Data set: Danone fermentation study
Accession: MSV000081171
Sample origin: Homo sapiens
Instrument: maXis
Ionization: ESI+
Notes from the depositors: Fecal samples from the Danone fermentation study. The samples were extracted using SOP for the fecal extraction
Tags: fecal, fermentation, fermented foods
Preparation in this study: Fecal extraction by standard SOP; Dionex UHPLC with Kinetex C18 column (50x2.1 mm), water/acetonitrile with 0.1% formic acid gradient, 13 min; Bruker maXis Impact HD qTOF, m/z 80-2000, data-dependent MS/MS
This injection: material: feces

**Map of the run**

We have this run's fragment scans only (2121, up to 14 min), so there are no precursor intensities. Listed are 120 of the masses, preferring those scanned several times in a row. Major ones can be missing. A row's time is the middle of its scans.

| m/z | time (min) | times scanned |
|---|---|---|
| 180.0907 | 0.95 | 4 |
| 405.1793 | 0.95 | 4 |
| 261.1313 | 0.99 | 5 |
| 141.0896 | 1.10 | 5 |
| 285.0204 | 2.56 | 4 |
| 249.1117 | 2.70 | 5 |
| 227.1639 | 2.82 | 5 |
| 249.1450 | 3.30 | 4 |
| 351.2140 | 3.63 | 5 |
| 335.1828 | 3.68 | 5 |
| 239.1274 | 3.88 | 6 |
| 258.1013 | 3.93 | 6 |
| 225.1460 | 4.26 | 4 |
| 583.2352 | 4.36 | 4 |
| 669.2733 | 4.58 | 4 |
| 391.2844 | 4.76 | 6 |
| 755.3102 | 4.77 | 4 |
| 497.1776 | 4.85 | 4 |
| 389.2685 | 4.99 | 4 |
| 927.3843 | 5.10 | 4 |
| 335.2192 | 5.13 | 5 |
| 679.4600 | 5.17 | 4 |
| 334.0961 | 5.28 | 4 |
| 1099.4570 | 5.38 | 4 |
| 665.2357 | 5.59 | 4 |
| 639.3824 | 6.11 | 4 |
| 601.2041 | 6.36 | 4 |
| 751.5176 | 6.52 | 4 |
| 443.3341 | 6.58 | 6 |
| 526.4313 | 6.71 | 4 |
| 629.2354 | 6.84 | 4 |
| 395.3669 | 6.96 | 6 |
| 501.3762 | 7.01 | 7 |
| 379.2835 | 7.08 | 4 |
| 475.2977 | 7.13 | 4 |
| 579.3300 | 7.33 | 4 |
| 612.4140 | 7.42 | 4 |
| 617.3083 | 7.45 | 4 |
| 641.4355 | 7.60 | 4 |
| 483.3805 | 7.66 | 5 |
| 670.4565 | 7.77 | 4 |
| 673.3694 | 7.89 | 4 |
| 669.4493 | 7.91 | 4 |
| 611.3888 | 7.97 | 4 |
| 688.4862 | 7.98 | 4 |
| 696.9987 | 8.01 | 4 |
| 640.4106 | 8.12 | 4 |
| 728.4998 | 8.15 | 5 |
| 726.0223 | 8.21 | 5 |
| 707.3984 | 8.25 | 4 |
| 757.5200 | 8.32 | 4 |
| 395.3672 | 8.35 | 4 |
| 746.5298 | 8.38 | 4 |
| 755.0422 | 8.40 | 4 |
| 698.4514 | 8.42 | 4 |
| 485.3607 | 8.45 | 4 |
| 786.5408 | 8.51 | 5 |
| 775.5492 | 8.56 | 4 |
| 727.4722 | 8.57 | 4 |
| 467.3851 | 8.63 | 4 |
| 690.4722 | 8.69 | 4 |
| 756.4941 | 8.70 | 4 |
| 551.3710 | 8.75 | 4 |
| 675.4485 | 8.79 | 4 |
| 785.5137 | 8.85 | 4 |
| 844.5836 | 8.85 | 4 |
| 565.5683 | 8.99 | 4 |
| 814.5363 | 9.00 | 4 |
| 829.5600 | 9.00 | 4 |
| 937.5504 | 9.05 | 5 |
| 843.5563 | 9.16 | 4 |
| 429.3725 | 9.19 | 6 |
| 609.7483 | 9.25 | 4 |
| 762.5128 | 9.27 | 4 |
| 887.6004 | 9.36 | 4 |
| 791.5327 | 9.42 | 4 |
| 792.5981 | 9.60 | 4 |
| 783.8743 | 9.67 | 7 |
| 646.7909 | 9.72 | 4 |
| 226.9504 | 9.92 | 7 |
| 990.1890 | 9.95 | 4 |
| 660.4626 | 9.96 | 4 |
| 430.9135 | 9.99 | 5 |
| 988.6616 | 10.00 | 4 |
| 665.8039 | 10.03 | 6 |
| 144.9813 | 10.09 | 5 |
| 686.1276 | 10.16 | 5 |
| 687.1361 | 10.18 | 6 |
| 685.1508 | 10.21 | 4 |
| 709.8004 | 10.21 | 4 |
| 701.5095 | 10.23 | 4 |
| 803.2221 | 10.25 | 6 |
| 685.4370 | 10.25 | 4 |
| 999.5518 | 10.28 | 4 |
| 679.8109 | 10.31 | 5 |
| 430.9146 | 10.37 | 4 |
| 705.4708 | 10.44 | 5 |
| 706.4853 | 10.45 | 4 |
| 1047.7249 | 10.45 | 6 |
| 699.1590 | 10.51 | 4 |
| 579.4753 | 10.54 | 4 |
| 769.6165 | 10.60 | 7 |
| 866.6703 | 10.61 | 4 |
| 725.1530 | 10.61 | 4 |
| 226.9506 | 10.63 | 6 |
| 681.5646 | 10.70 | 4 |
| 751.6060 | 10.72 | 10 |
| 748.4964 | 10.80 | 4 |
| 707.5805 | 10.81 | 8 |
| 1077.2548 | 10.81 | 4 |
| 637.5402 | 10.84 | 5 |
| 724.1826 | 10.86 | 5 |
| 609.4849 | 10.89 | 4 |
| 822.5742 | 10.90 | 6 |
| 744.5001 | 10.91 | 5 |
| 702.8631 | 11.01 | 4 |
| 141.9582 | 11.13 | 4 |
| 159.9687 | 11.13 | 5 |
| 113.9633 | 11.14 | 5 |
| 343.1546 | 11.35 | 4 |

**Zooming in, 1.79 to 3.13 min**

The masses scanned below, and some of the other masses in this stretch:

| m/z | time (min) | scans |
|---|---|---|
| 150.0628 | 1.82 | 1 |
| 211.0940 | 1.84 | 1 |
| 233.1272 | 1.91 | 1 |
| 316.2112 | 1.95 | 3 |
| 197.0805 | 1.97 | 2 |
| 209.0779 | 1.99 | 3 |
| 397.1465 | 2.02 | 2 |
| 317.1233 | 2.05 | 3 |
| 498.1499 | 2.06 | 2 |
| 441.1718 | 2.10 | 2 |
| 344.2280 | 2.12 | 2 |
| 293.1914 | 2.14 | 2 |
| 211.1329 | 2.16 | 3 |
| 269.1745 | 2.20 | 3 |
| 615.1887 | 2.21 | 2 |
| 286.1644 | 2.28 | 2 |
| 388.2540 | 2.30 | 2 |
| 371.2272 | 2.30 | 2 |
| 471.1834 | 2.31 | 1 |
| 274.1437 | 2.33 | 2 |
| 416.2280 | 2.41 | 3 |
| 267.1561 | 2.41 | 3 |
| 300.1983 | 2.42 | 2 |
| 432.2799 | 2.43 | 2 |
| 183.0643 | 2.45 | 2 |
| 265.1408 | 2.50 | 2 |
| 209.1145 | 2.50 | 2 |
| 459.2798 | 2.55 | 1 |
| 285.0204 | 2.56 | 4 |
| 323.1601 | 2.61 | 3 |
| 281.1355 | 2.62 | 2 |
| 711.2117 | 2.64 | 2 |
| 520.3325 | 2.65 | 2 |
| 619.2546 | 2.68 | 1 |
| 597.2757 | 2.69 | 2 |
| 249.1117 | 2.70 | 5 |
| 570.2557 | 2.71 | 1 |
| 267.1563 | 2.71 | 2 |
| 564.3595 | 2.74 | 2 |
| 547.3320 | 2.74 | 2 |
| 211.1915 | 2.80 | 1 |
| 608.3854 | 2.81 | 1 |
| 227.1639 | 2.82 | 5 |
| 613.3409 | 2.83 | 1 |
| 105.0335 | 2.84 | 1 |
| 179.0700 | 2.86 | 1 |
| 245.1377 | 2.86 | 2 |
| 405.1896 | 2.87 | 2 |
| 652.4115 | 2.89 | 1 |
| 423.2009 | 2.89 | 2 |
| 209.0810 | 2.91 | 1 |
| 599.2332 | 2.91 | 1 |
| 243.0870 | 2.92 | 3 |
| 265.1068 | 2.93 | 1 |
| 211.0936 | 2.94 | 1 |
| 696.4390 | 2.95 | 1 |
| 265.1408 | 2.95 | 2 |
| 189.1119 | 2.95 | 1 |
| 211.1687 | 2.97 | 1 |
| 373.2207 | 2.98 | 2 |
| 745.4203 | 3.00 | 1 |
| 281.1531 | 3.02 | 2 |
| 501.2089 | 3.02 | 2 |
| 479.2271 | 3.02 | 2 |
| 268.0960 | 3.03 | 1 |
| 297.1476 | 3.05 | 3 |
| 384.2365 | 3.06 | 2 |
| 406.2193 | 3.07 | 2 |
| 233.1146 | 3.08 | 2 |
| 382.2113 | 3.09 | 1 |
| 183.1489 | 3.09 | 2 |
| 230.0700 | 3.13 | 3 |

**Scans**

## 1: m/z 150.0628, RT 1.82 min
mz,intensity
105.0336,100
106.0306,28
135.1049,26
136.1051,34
[M+H]+ of C9H8O2; best candidate, uncertain: Cinnamic acid, O=C(O)C=Cc1ccccc1. What was isolated is the M+1 isotope of that ion. Estimated probability 0.55.

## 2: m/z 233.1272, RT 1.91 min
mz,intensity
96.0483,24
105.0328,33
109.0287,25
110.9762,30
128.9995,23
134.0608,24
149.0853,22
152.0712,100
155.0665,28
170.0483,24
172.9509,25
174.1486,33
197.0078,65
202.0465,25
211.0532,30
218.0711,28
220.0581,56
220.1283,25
Ion formula probably C11H18N2NaO2+. Another ion of the same compound would help confirm this.

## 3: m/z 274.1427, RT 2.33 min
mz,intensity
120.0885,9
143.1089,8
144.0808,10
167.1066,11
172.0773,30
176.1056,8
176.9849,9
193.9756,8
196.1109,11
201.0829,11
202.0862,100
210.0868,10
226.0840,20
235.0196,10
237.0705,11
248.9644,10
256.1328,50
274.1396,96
Precursor loses H2O to 256.1328. Tentative formulas, best first: C16H20NO3+ 0.84. The first would be C16H19NO3 as [M+H]+. Assuming C16H20NO3+: fragment formulas: 256.1328 C16H18NO2+, 202.0862 C12H12NO2+, 196.1109 C14H14N+, 167.1066 C10H15O2+, 144.0808 C10H10N+. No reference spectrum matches.

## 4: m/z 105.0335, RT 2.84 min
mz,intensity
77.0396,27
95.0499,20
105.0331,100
The ion is C7H5O+. This scan alone may not settle the call.

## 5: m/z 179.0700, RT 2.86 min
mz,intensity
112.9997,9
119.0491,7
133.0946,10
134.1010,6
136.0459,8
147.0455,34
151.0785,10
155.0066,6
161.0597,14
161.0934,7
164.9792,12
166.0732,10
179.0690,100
Likely formula C10H10O3 ([M+H]+, ion C10H11O3+).

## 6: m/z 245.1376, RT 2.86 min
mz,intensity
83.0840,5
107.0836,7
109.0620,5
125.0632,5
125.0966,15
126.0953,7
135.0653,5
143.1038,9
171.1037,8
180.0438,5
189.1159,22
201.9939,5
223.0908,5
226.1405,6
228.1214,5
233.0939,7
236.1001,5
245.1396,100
The ion is C12H21O5+. This scan alone may not settle the call.

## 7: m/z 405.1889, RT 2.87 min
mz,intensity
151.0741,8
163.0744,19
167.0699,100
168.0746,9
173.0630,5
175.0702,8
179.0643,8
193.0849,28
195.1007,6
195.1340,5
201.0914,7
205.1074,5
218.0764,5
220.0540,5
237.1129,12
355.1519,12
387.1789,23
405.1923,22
Likely formula C22H28O7 ([M+H]+, ion C22H29O7+). This scan alone may not settle the call. Estimated probability 0.78.
Assigned peaks:
405.1923: precursor
387.1789: C22H27O6+ (loss of H2O)
355.1519: C21H23O5+
237.1129: C13H17O4+
205.1074: C9H17O5+
201.0914: C13H13O2+
195.1007: C11H15O3+
193.0849: C11H13O3+
167.0699: C9H11O3+
163.0744: C10H11O2+

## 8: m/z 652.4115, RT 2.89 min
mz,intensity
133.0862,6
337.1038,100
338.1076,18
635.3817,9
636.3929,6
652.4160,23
Ion formula probably C28H62NO15+. This scan alone may not settle the call.

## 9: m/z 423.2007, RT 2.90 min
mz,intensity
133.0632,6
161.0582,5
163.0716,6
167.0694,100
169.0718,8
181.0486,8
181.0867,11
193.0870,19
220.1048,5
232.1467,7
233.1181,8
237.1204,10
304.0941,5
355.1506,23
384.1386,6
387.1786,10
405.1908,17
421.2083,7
Likely formula C22H30O8 ([M+H]+, ion C22H31O8+). Estimated probability 0.84.
Ranked candidates for C22H30O8 [M+H]+:
5,5'-Dimethoxysecoisolariciresinol, COc1cc(CC(CO)C(CO)Cc2cc(OC)c(O)c(OC)c2)cc(OC)c1O (38%)
other (62%)
Assigned peaks:
405.1908: C22H29O7+ (loss of H2O)
387.1786: C22H27O6+ (loss of 2 H2O)
233.1181: C14H17O3+
181.0867: C10H13O3+
181.0486: C9H9O4+
167.0694: C9H11O3+

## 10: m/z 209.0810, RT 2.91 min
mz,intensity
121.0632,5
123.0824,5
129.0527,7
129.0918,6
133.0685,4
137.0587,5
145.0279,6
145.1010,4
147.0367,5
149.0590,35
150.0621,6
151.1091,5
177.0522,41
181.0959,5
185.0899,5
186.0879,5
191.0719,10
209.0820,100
The ion is C11H13O4+.

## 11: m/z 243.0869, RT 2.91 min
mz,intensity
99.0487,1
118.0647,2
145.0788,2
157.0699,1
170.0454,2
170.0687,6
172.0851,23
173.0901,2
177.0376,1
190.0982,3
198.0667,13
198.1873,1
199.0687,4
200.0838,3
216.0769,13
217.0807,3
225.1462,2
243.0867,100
The ion is C12H11N4O2+. This scan alone may not settle the call.

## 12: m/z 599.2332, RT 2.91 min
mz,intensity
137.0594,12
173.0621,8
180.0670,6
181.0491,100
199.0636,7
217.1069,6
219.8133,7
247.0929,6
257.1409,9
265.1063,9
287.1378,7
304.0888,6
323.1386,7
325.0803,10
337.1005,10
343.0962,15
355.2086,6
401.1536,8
Ion formula probably C28H39O14+. This scan alone may not settle the call. Estimated probability 0.73.
Ranked candidates for C28H38O14 [M+H]+:
ligraminol B, COc1cc(C2OC(c3cc(OC)c(O)c(OC)c3)C(COC3OC(CO)C(O)C(O)C3O)C2CO)cc(OC)c1O (13%)
COc1cc(C2OC(c3cc(OC)c(OC4OC(CO)C(O)C(O)C4O)c(OC)c3)C(CO)C2CO)cc(OC)c1O (7%)
other (80%)
Assigned peaks:
265.1063: C14H17O5+
217.1069: C10H17O5+
181.0491: C9H9O4+
137.0594: C8H9O2+

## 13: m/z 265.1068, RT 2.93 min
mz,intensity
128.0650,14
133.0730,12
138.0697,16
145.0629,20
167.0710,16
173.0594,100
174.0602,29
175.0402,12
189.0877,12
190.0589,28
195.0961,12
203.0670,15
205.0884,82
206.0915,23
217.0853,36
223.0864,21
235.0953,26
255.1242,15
The ion is C14H17O5+.

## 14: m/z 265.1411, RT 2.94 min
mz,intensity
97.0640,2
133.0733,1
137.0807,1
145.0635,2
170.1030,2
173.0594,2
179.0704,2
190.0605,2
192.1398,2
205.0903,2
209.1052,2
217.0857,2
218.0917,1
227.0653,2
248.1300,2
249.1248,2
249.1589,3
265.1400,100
Ion formula probably C13H22NaO4+. This scan alone may not settle the call.

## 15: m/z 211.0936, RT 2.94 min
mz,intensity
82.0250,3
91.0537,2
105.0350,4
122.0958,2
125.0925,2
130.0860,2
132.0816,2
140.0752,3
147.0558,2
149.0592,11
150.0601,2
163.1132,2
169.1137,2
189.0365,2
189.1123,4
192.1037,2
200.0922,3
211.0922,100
Precursor loses C3H2O3 to 125.0925. Formula: undetermined. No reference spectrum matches.

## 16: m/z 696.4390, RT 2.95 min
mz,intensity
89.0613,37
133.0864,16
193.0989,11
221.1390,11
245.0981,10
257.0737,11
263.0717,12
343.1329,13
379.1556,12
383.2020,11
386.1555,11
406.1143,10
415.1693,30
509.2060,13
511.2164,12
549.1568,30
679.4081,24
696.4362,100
Ion formula probably C30H66NO16+. This scan alone may not settle the call.

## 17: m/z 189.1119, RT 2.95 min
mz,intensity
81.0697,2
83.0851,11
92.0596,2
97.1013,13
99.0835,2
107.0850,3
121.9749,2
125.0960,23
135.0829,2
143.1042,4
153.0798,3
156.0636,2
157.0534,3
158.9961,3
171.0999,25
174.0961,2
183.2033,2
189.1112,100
The ion is C9H17O4+. Estimated probability 0.97. Likely class: Fatty Acyls. This scan alone may not settle the call.
Assigned peaks:
189.1112: precursor
125.0960: C8H13O+ (loss of CH2O2 + H2O)
107.0850: C8H11+
97.1013: C7H13+ (loss of C2H4O4)
83.0851: C6H11+
81.0697: C6H9+

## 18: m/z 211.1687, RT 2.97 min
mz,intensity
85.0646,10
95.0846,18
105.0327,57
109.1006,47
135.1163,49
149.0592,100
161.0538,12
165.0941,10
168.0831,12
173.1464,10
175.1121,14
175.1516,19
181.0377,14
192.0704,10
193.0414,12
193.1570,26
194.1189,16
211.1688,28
The ion is C13H23O2+. May be an in-source fragment.

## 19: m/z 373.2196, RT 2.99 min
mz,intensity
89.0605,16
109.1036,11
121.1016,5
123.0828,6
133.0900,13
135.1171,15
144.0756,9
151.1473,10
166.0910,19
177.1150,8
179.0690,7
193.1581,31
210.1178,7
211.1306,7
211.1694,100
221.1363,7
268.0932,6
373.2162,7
Tentatively CC1=C(CCC(C)OC2OC(CO)C(O)C(O)C2O)C(C)(C)CC(=O)C1 or a related isomer (C19H32O7, [M+H]+). Estimated probability 0.52. Likely class: Fatty Acyls. This scan alone may not settle the call.
Assigned peaks:
211.1694: C13H23O2+
193.1581: C13H21O+
179.0690: C10H11O3+
151.1473: C11H19+
135.1171: C10H15+
121.1016: C9H13+
89.0605: C4H9O2+

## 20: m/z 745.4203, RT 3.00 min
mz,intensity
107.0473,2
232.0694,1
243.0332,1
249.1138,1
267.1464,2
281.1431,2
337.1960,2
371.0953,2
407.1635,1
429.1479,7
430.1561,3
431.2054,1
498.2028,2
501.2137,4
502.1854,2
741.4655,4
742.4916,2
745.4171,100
Ion formula probably C32H66NaO17+. Another ion of the same compound would help confirm this.

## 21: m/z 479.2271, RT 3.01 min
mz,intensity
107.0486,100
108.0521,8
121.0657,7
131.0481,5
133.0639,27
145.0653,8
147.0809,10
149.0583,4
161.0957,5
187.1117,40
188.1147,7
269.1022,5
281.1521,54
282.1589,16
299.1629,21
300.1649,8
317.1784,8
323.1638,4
Tentatively OCC1OC(OC(CCc2ccc(O)cc2)CC(O)CCc2ccc(O)cc2)C(O)C(O)C1O or a related isomer (C25H34O9, [M+H]+). Estimated probability 0.52. Likely class: Diarylheptanoids.
Ranked candidates for C25H34O9 [M+H]+:
OCC1OC(OC(CCc2ccc(O)cc2)CC(O)CCc2ccc(O)cc2)C(O)C(O)C1O (32%)
OCC1OC(OC(CCc2ccc(O)cc2)C(O)CCCc2ccc(O)cc2)C(O)C(O)C1O (4%)
other (64%)
Assigned peaks:
299.1629: C19H23O3+
281.1521: C19H21O2+
269.1022: C13H17O6+
187.1117: C13H15O+
161.0957: C11H13O+
147.0809: C10H11O+
145.0653: C10H9O+
133.0639: C9H9O+
131.0481: C9H7O+
107.0486: C7H7O+

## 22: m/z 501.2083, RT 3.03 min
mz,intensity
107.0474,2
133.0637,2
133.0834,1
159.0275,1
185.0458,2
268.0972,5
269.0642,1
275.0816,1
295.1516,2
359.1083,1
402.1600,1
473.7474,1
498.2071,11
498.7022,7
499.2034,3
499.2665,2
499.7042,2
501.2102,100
Appears at about the same time as scan 21, and the two masses fit one molecule, C25H34O9, as [M+H]+ there and [M+Na]+ here. That would make the ion C25H34NaO9+.

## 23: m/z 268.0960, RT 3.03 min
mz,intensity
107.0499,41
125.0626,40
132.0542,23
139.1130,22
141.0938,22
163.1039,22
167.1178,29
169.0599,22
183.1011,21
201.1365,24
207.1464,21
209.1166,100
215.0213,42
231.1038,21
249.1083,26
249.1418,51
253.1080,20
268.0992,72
Ion formula probably C16H14NO3+. This scan alone may not settle the call.

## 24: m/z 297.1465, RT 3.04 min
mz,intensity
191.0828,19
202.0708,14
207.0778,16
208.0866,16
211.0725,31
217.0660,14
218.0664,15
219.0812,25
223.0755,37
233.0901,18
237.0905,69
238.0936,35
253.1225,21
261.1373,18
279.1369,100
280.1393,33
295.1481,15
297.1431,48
The ion is C19H21O3+. This scan alone may not settle the call.

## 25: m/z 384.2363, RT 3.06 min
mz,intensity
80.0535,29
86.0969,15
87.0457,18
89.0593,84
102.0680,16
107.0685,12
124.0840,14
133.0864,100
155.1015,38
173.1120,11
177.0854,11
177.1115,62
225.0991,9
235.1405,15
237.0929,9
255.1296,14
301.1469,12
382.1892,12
Ion formula probably C20H34NO6+. This scan alone may not settle the call. Estimated probability 0.84.
Assigned peaks:
177.1115: C8H17O4+
133.0864: C6H13O3+
89.0593: C4H9O2+
86.0969: C5H12N+

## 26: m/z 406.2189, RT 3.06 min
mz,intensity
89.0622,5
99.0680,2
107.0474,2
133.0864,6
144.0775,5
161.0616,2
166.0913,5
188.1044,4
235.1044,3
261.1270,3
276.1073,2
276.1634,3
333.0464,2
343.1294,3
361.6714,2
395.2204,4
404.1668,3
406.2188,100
Ion formula probably C20H33NNaO6+. Another ion of the same compound would help confirm this.

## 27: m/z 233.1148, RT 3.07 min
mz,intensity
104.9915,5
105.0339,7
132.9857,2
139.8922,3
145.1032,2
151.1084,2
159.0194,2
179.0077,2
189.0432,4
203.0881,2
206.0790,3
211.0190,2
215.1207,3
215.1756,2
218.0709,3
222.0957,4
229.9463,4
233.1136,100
Ion formula probably C12H18NaO3+. This scan alone may not settle the call.

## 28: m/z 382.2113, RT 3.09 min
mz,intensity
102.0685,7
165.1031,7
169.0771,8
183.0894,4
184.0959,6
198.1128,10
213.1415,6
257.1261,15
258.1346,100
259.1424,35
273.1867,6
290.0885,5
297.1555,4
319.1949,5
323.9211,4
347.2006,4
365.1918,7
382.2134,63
Ion formula probably C22H28N3O3+. Estimated probability 0.59.
Ranked candidates for C22H24N2O3 [M+NH4]+:
CCCC1CC(=NOCc2ccccc2)CC2(O1)C(=O)Nc1ccccc12 (10%)
other (90%)
Assigned peaks:
382.2134: precursor
259.1424: C15H19N2O2+
258.1346: C15H18N2O2+•
198.1128: C10H16NO3+
184.0959: C9H14NO3+

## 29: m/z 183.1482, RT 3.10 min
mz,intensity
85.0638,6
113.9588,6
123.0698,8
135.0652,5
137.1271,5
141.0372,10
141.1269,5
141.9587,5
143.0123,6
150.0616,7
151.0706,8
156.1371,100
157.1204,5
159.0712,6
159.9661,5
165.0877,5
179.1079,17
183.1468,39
Likely formula C10H18N2O ([M+H]+, ion C10H19N2O+). This scan alone may not settle the call. Estimated probability 0.87.
Assigned peaks:
183.1468: precursor
156.1371: C9H18NO+ (loss of HCN)
141.1269: C9H17O+ (loss of CH2N2)
85.0638: C5H9O+ (loss of C5H10N2)

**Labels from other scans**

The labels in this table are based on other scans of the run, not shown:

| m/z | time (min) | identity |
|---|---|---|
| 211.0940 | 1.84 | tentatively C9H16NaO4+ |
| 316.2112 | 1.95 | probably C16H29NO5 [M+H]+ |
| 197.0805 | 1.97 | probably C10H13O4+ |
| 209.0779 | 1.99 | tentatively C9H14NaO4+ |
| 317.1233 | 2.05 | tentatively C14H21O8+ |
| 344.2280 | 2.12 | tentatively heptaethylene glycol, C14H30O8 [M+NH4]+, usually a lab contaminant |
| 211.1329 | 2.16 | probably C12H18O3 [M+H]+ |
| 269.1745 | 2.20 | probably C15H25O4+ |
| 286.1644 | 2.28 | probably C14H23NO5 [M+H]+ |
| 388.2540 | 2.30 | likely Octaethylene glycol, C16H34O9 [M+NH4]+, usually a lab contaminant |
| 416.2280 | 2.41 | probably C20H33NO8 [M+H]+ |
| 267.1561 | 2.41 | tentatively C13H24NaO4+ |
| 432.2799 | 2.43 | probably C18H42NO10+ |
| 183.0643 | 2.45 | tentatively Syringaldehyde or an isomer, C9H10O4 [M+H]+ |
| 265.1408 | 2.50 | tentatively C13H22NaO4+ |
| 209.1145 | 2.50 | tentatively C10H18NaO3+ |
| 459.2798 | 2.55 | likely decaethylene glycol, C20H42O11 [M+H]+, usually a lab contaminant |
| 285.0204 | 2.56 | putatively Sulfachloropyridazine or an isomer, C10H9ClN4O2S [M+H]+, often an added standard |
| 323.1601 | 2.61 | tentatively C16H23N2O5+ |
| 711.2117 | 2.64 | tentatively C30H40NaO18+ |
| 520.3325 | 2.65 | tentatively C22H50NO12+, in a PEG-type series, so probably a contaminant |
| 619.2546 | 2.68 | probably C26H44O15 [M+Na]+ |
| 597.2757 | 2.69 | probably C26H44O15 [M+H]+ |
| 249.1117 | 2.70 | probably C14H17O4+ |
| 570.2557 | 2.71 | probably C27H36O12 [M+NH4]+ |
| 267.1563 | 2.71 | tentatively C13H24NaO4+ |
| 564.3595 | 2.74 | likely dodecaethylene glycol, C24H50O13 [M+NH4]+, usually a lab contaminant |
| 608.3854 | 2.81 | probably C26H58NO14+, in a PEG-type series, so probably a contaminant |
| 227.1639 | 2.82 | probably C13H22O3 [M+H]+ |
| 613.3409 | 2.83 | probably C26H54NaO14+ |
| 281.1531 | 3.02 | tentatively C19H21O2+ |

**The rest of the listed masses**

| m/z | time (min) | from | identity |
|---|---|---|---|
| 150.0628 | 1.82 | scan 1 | perhaps an isotope peak of C9H9O2+ |
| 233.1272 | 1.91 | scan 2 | tentatively C11H18N2NaO2+ |
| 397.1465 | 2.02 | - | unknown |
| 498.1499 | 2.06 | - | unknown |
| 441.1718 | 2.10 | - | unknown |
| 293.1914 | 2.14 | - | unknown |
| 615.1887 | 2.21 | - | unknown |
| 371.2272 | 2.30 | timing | probably [M+H]+ of the molecule that gives 388.2540 (likely Octaethylene glycol), usually a lab contaminant |
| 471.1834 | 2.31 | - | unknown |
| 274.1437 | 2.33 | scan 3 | unknown |
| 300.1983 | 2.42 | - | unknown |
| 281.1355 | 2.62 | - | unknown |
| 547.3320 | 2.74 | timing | probably [M+H]+ of the molecule that gives 564.3595 (likely dodecaethylene glycol), usually a lab contaminant |
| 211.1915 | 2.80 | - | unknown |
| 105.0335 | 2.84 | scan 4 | probably C7H5O+ |
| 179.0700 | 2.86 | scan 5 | probably C10H10O3 [M+H]+ |
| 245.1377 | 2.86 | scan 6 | probably C12H21O5+ |
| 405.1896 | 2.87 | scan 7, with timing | probably [M+H-H2O]+ of the molecule that gives 423.2009 (C22H30O8) |
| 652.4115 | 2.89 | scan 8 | tentatively C28H62NO15+, in a PEG-type series, so probably a contaminant |
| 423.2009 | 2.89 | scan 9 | probably C22H30O8 [M+H]+ |
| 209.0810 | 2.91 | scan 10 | probably C11H13O4+ |
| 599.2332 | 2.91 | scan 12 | tentatively C28H39O14+ |
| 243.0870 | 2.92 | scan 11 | probably C12H11N4O2+ |
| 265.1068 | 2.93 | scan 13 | probably C14H17O5+ |
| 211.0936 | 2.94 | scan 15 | unknown |
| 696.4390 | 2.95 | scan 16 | tentatively C30H66NO16+, in a PEG-type series, so probably a contaminant |
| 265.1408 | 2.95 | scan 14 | tentatively C13H22NaO4+ |
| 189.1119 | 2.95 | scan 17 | probably C9H17O4+ |
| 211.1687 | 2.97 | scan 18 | probably C13H23O2+ |
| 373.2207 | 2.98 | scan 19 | tentatively CC1=C(CCC(C)OC2OC(CO)C(O)C(O)C2O)C(C)(C)CC(=O)C1 or an isomer, C19H32O7 [M+H]+ |
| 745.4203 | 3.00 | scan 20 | tentatively C32H66NaO17+ |
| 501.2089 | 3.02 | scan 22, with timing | probably [M+Na]+ of the molecule that gives 479.2271 (C25H34O9) |
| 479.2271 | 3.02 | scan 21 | tentatively OCC1OC(OC(CCc2ccc(O)cc2)CC(O)CCc2ccc(O)cc2)C(O)C(O)C1O or an isomer, C25H34O9 [M+H]+ |
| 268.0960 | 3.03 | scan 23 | tentatively C16H14NO3+ |
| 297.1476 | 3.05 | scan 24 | probably C19H21O3+ |
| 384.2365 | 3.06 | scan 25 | tentatively C20H34NO6+ |
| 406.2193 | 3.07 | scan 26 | tentatively C20H33NNaO6+ |
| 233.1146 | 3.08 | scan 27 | tentatively C12H18NaO3+ |
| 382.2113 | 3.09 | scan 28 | tentatively C22H28N3O3+ |
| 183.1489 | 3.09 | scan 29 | probably C10H18N2O [M+H]+ |
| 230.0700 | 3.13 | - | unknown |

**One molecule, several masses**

- At 2.30 min, 2 masses probably come from one molecule, likely Octaethylene glycol (C16H34O9), usually a lab contaminant: 388.2540 [M+NH4]+ and 371.2272 [M+H]+.
- At 2.74 min, 2 masses probably come from one molecule, likely dodecaethylene glycol (C24H50O13), usually a lab contaminant: 564.3595 [M+NH4]+ and 547.3320 [M+H]+.
- At 2.89 min, 2 masses probably come from one molecule, C22H30O8: 423.2009 [M+H]+ and 405.1896 [M+H-H2O]+.
- At 3.02 min, 2 masses probably come from one molecule, tentatively OCC1OC(OC(CCc2ccc(O)cc2)CC(O)CCc2ccc(O)cc2)C(O)C(O)C1O or an isomer (C25H34O9): 479.2271 [M+H]+ and 501.2089 [M+Na]+.